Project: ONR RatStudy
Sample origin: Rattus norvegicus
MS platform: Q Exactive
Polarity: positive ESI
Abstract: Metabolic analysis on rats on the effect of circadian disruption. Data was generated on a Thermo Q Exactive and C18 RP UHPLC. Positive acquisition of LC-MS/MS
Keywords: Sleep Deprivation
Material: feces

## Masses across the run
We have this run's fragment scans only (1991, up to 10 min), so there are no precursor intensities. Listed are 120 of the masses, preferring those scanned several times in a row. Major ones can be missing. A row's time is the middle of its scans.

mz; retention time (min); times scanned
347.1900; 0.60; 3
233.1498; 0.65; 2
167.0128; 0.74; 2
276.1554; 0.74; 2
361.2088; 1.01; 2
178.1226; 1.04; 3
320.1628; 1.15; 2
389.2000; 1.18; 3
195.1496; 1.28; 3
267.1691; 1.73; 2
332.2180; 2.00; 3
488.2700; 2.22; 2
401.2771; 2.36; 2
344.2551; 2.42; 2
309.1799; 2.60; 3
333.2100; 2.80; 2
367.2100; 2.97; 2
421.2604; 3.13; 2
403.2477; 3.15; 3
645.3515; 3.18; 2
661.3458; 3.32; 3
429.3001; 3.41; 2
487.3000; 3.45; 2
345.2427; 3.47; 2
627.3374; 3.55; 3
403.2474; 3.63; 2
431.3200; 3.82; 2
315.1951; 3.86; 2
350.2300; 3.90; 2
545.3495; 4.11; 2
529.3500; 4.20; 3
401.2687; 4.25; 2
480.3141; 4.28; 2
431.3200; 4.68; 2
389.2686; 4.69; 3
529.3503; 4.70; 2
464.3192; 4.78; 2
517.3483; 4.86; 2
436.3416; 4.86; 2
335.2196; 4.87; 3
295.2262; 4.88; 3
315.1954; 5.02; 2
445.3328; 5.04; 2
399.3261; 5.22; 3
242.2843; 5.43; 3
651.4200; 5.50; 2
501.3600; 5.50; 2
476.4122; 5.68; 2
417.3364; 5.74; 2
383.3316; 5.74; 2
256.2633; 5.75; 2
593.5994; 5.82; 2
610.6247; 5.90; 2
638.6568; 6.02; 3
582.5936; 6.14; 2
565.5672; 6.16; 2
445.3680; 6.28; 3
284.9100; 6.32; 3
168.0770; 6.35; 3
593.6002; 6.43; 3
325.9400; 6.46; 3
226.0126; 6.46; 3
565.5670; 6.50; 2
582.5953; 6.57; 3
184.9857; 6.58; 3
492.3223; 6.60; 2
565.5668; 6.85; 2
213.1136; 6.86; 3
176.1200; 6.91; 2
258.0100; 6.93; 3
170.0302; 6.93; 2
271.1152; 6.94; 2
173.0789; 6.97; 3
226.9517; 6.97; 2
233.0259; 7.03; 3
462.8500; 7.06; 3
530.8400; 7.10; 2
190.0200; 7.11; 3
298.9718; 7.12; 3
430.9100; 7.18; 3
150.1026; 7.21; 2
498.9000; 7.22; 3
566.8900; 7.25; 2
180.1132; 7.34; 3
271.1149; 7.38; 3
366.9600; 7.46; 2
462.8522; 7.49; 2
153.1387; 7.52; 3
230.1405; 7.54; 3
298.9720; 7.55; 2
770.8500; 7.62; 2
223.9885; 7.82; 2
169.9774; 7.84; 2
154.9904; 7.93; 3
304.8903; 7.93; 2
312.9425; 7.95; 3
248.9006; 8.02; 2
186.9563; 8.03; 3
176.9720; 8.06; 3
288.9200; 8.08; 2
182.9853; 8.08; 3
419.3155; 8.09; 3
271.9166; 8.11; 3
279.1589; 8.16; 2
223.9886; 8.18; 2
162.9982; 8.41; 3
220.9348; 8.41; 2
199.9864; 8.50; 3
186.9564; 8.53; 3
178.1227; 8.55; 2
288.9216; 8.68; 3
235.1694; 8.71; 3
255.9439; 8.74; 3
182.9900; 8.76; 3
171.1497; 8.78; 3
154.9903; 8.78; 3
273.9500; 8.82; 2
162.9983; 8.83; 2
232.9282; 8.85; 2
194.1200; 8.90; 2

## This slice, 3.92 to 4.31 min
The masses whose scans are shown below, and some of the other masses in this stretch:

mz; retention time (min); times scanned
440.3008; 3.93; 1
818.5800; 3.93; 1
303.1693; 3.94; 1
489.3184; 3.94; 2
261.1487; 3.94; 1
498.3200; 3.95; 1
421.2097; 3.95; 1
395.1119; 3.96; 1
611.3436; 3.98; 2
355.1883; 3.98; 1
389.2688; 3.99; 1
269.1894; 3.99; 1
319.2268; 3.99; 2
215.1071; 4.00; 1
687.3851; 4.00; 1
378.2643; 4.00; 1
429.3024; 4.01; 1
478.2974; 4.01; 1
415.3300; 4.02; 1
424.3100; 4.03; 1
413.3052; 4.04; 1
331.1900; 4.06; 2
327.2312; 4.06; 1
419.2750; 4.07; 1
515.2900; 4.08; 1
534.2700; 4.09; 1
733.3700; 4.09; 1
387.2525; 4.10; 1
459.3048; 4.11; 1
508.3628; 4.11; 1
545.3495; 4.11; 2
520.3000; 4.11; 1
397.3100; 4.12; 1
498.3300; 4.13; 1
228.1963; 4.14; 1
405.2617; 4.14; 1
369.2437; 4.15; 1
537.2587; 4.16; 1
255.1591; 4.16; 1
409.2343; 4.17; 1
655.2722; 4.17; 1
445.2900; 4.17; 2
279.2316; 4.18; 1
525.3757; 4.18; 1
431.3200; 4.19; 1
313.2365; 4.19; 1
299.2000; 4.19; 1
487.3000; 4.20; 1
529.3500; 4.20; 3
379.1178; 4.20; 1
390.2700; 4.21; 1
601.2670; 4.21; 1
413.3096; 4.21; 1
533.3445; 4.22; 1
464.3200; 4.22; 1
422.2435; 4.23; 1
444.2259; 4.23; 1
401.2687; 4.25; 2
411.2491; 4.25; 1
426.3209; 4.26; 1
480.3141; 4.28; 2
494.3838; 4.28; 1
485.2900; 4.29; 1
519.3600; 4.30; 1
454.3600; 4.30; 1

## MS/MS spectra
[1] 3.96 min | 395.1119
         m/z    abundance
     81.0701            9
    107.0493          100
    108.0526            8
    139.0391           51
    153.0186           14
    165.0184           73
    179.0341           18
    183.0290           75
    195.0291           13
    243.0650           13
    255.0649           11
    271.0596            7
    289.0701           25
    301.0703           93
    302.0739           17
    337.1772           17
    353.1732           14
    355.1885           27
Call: Peaks explained: 301.0703 C16H13O6+, 183.0290 C8H7O5+, 165.0184 C8H5O4+, 107.0493 C7H7O+. C22H19O7+; most likely C22H18O7 as [M+H]+. No structure assigned. Estimated probability 0.97.

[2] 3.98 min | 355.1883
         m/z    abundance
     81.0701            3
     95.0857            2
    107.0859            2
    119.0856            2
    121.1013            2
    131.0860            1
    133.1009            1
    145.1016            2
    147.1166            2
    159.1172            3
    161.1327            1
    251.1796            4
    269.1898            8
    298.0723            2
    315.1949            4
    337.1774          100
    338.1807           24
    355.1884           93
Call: Fragment formulas: 337.1774 C20H26NaO3+, 269.1898 C19H25O+. C20H28NaO4+; most likely C20H28O4 as [M+Na]+. No structure assigned. Estimated probability 0.98. Class: Prenol lipids.

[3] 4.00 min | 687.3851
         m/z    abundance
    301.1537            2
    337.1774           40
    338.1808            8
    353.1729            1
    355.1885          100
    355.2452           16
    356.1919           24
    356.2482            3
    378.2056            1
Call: Comes out with scan 2, and the two masses fit one molecule, C20H28O4, as [M+Na]+ there and [2M+Na]+ here. The ion is then C40H56NaO8+.

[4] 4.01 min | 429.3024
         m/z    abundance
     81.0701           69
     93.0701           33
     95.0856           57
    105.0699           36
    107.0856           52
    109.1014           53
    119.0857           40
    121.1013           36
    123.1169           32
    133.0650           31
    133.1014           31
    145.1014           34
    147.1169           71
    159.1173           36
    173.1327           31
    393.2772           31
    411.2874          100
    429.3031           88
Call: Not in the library, but it fragments like 9-acetyl-17-hydroxy-10,14-dimethyl-20-oxahexacyclo[11.9.0.0<2,10>.0<4,9>.0<14, 19>.0<19,21>]docosane (CC(=O)C12CCCCC1CC1C3CC4OC45CC(O)CCC5(C)C3CCC12C) offset by +42.0106 = +C2H2O. Formula C27H40O4, [M+H]+. The formula is firmer than the structure.

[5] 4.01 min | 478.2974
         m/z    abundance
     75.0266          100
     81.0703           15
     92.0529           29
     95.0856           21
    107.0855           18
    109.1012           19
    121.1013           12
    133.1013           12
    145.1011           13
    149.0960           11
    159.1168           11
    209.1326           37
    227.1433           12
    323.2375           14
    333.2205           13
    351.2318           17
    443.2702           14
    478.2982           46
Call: Assigned ions: 209.1326 C16H17+, 95.0856 C7H11+, 92.0529 C3H10NS+, 75.0266 C3H7S+. C27H44NO4S+; most likely C27H43NO4S as [M+H]+. No structure assigned. Estimated probability 0.84.
Ranked candidates for C27H43NO4S [M+H]+:
  CSCCNC(=O)CCC(C)C1CCC2C3C(=O)CC4CC(O)CCC4(C)C3CC(=O)C12C (in silico): 15%
  CSCCNC(=O)CCC(C)C1CCC2C3C(=O)C(=O)C4CC(O)CCC4(C)C3CCC12C (in silico): 3%
  other: 82%

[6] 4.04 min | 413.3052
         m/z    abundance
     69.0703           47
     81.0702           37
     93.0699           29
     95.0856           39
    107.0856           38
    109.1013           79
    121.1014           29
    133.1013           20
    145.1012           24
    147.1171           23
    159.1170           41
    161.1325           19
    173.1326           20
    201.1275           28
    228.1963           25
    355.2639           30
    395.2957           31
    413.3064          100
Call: Peaks explained: 159.1170 C12H15+, 109.1013 C8H13+, 95.0856 C7H11+, 69.0703 C5H9+. Composition C27H41O3+; not identified further. Estimated probability 1.00.

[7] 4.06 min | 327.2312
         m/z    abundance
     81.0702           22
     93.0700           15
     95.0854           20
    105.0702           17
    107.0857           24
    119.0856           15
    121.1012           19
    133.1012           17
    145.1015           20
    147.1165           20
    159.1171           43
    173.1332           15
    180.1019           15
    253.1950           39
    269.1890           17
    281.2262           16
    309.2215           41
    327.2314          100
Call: Assigned product ions: 309.2215 C22H29O+, 159.1171 C12H15+. Composition C22H31O2+; not identified further. Estimated probability 1.00.

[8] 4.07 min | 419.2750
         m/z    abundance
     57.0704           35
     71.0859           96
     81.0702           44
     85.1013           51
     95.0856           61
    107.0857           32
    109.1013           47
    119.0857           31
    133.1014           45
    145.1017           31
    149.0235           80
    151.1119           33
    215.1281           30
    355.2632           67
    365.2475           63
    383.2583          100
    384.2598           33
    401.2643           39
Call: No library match. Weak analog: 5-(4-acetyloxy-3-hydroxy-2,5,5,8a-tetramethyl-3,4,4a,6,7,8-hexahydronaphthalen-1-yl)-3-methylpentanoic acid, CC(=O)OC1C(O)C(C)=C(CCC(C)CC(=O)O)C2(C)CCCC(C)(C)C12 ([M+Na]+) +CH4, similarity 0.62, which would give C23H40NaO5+. Formula candidates: C23H40NaO5+ 0.14. Mass differences fit H2O to 401.2643. Low-mass fragments fit 133.1014 C10H13+, 109.1013 C8H13+, 95.0856 C7H11+, 85.1013 C6H13+, 71.0859 C5H11+.

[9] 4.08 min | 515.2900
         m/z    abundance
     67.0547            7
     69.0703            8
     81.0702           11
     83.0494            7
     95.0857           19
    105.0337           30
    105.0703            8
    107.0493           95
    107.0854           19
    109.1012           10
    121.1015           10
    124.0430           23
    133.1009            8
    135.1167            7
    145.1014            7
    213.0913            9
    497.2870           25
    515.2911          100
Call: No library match. Formula candidates: C32H39N2O4+ 0.19. Low-mass fragments fit 121.1015 C9H13+, 109.1012 C8H13+, 107.0854 C8H11+, 95.0857 C7H11+, 81.0702 C6H9+.

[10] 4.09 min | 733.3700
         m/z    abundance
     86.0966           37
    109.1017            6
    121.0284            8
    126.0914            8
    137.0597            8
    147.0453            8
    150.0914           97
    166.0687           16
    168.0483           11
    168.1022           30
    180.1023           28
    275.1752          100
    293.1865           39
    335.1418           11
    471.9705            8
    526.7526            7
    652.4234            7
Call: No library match. Formula: undetermined. Low-mass fragments fit 109.1017 C8H13+, 86.0966 C5H12N+. Possible markers: 86.0966 (leucine or isoleucine immonium).

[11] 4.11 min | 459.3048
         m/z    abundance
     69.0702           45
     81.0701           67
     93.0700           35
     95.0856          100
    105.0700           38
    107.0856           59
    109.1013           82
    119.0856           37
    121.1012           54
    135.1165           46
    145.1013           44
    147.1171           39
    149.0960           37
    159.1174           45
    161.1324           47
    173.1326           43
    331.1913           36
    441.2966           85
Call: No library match. Formula candidates: C23H43N2O7+ 0.39. Low-mass fragments fit 121.1012 C9H13+, 109.1013 C8H13+, 107.0856 C8H11+, 95.0856 C7H11+, 81.0701 C6H9+.

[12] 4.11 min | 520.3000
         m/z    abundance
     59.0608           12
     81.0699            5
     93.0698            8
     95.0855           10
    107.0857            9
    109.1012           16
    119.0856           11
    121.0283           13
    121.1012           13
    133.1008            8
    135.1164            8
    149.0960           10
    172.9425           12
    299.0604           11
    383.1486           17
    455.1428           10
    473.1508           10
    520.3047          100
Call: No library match. Formula: undetermined. Low-mass fragments fit 121.1012 C9H13+, 119.0856 C9H11+, 109.1012 C8H13+, 95.0855 C7H11+, 59.0608 C2H7N2+.

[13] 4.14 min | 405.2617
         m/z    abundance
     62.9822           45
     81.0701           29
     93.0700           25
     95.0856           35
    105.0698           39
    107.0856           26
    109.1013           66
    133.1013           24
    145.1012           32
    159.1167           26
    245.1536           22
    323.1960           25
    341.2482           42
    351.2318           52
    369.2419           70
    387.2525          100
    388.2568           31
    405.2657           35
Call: Best ion formula, uncertain: C24H37O5+. Estimated probability 0.55. Class: Steroids and steroid derivatives.
Ranked candidates for C24H36O5 [M+H]+:
  2beta,3beta-Dihydroxy-6-oxo-5alpha-chol-7-en-24-oic acid, CC(CCC(=O)O)C1CCC2C3=CC(=O)C4CC(O)C(O)CC4(C)C3CCC21C: 7%
  3a-7,12-diketo-cholanic-acid, CC(CCC(=O)O)C1CCC2C3C(=O)CC4CC(O)CCC4(C)C3CC(=O)C12C: 4%
  other: 89%

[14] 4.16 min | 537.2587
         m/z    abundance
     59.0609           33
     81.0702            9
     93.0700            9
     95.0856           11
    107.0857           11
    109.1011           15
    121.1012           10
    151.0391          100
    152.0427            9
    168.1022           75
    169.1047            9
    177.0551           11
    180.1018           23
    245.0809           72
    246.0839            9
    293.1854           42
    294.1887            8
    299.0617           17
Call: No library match. Formula: undetermined. Low-mass fragments fit 121.1012 C9H13+, 109.1011 C8H13+, 107.0857 C8H11+, 95.0856 C7H11+, 59.0609 C2H7N2+.

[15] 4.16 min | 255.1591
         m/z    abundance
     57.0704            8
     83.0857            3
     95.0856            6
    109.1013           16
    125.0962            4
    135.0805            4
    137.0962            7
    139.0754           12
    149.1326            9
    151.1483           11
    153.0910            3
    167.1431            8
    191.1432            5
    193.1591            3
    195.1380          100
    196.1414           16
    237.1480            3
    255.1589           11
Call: Peaks explained: 195.1380 C12H19O2+, 151.1483 C11H19+, 149.1326 C11H17+, 139.0754 C8H11O2+, 109.1013 C8H13+, 57.0704 C4H9+. C14H23O4+; most likely C14H22O4 as [M+H]+. No structure assigned. Estimated probability 0.90.

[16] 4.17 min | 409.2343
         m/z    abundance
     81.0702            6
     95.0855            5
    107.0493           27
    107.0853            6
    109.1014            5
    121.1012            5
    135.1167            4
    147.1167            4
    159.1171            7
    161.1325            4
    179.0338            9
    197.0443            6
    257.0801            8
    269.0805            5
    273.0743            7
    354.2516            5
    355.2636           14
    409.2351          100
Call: Best ion formula, uncertain: C24H34NaO4+. This ion alone may not settle the call. Estimated probability 0.74.

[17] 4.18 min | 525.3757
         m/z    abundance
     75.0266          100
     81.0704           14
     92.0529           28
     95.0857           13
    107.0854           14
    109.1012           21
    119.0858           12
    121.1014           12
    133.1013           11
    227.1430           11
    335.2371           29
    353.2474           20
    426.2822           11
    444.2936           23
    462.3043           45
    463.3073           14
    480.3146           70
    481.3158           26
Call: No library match. Formula: undetermined. Low-mass fragments fit 119.0858 C9H11+, 109.1012 C8H13+, 107.0854 C8H11+, 95.0857 C7H11+, 81.0704 C6H9+.

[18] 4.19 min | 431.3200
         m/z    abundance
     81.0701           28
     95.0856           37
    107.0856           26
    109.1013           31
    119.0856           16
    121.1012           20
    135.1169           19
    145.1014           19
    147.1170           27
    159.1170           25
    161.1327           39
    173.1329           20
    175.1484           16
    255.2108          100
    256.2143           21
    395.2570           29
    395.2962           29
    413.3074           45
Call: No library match. Formula candidates: C24H47O4S+ 0.16. Low-mass fragments fit 161.1327 C12H17+, 147.1170 C11H15+, 109.1013 C8H13+, 95.0856 C7H11+, 81.0701 C6H9+.

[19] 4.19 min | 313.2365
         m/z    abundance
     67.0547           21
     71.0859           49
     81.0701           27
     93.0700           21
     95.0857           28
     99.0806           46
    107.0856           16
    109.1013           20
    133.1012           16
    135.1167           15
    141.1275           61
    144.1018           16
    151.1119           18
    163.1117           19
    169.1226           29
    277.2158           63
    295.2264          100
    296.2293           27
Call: Assigned ions: 295.2264 C18H31O3+, 277.2158 C18H29O2+. Composition C18H33O4+; not identified further. Estimated probability 1.00.

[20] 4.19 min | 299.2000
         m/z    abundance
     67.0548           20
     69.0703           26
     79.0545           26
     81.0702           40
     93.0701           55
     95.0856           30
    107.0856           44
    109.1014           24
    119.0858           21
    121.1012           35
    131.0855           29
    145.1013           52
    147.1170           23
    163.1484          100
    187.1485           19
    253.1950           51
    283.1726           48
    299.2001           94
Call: Composition C20H27O2+; not identified further. Estimated probability 0.97.

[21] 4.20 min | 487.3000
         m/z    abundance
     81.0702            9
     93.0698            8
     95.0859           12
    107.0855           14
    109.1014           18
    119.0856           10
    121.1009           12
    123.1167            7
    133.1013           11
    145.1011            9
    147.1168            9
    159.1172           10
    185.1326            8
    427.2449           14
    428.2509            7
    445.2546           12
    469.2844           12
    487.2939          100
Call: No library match. Formula candidates: C36H39O+ 0.20. Mass differences fit C3H6 to 445.2546. Low-mass fragments fit 133.1013 C10H13+, 121.1009 C9H13+, 109.1014 C8H13+, 107.0855 C8H11+, 95.0859 C7H11+.

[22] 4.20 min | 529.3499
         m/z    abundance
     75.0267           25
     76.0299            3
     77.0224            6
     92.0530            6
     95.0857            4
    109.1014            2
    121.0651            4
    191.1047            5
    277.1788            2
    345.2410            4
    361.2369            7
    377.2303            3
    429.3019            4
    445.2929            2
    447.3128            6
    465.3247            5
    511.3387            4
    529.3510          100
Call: Best ion formula, uncertain: C32H49O6+. This scan alone may not settle the call.

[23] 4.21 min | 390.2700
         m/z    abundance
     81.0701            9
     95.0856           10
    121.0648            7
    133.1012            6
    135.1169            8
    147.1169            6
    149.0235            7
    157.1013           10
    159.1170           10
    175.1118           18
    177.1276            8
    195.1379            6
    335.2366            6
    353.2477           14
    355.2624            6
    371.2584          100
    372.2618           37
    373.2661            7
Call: Best ion formula, uncertain: C24H37O4+. What was isolated is the M+1 isotope of that ion. Estimated probability 0.86.

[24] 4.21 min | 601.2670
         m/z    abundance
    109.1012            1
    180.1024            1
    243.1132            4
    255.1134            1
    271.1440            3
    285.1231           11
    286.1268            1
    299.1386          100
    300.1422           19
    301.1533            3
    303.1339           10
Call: Composition C33H37N4O7+; not identified further. Estimated probability 0.95. Class: Tetrapyrroles and derivatives.

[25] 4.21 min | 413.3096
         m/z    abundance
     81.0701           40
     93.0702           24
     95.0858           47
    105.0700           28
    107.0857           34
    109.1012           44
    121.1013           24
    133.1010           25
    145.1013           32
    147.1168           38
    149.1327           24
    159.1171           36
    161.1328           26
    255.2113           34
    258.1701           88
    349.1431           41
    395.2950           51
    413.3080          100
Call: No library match. Formula: undetermined. Low-mass fragments fit 159.1171 C12H15+, 147.1168 C11H15+, 109.1012 C8H13+, 95.0858 C7H11+, 81.0701 C6H9+.

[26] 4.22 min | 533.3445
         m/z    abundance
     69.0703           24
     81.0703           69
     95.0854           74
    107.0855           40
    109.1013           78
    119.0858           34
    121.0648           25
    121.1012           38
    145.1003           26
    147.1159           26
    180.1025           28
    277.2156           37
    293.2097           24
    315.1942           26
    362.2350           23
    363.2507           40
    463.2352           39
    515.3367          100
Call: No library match. Formula: undetermined. Low-mass fragments fit 121.1012 C9H13+, 109.1013 C8H13+, 107.0855 C8H11+, 95.0854 C7H11+, 81.0703 C6H9+.

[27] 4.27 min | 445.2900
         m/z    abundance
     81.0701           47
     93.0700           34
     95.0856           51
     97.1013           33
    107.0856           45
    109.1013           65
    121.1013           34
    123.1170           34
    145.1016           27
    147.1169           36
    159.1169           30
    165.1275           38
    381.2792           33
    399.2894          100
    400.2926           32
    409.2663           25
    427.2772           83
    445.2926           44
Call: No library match. Formula: undetermined. Low-mass fragments fit 147.1169 C11H15+, 109.1013 C8H13+, 107.0856 C8H11+, 95.0856 C7H11+, 81.0701 C6H9+.

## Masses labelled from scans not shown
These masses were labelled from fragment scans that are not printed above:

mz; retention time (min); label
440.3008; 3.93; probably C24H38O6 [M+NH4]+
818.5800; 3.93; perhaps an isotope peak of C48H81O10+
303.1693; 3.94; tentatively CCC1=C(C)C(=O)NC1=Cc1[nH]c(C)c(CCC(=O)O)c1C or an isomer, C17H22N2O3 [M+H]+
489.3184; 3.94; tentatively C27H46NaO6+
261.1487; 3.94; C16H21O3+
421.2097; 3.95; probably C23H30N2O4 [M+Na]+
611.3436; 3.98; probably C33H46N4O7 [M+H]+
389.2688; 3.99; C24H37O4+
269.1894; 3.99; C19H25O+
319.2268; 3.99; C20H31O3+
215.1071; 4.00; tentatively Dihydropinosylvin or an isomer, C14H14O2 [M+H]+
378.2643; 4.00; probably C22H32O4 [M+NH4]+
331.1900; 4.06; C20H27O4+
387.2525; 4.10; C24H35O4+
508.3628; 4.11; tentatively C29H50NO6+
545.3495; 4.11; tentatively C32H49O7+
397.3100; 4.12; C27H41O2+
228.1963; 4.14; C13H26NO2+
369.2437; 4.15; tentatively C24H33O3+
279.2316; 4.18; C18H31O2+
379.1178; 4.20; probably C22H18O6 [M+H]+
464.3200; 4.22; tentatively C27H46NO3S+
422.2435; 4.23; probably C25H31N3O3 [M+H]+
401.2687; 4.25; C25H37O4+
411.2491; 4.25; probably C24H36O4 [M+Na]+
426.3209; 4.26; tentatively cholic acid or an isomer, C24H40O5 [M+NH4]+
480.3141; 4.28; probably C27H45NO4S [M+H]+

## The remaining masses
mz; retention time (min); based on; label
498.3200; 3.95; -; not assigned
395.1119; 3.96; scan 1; probably C22H18O7 [M+H]+
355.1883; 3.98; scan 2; probably C20H28O4 [M+Na]+
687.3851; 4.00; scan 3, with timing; probably [2M+Na]+ of the molecule that gives 355.1883 (C20H28O4)
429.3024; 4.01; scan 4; probably C27H40O4 [M+H]+
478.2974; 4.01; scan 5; probably C27H43NO4S [M+H]+
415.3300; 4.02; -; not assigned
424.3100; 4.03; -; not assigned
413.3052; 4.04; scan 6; C27H41O3+
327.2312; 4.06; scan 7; C22H31O2+
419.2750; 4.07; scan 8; not assigned
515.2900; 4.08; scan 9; not assigned
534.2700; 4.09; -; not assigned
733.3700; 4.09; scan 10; not assigned
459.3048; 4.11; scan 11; not assigned
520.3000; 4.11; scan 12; not assigned
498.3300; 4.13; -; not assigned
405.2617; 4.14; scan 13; tentatively C24H37O5+
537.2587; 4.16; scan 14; not assigned
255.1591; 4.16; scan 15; probably C14H22O4 [M+H]+
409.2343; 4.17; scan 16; tentatively C24H34NaO4+
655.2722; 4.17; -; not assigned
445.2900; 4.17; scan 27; not assigned
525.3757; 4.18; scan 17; not assigned
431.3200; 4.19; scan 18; not assigned
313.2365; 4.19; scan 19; C18H33O4+
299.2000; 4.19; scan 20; C20H27O2+
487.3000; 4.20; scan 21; not assigned
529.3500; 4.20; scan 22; tentatively C32H49O6+
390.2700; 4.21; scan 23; perhaps an isotope peak of C24H37O4+
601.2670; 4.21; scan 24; C33H37N4O7+
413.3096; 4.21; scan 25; not assigned
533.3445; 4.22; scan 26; not assigned
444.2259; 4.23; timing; probably [M+Na]+ of the molecule that gives 422.2435 (C25H31N3O3)
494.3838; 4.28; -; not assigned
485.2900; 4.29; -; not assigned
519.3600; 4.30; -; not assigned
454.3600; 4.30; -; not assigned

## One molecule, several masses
- At 3.98 min, 2 masses probably come from one molecule, C20H28O4: 355.1883 [M+Na]+ and 687.3851 [2M+Na]+.
- At 4.23 min, 2 masses probably come from one molecule, C25H31N3O3: 422.2435 [M+H]+ and 444.2259 [M+Na]+.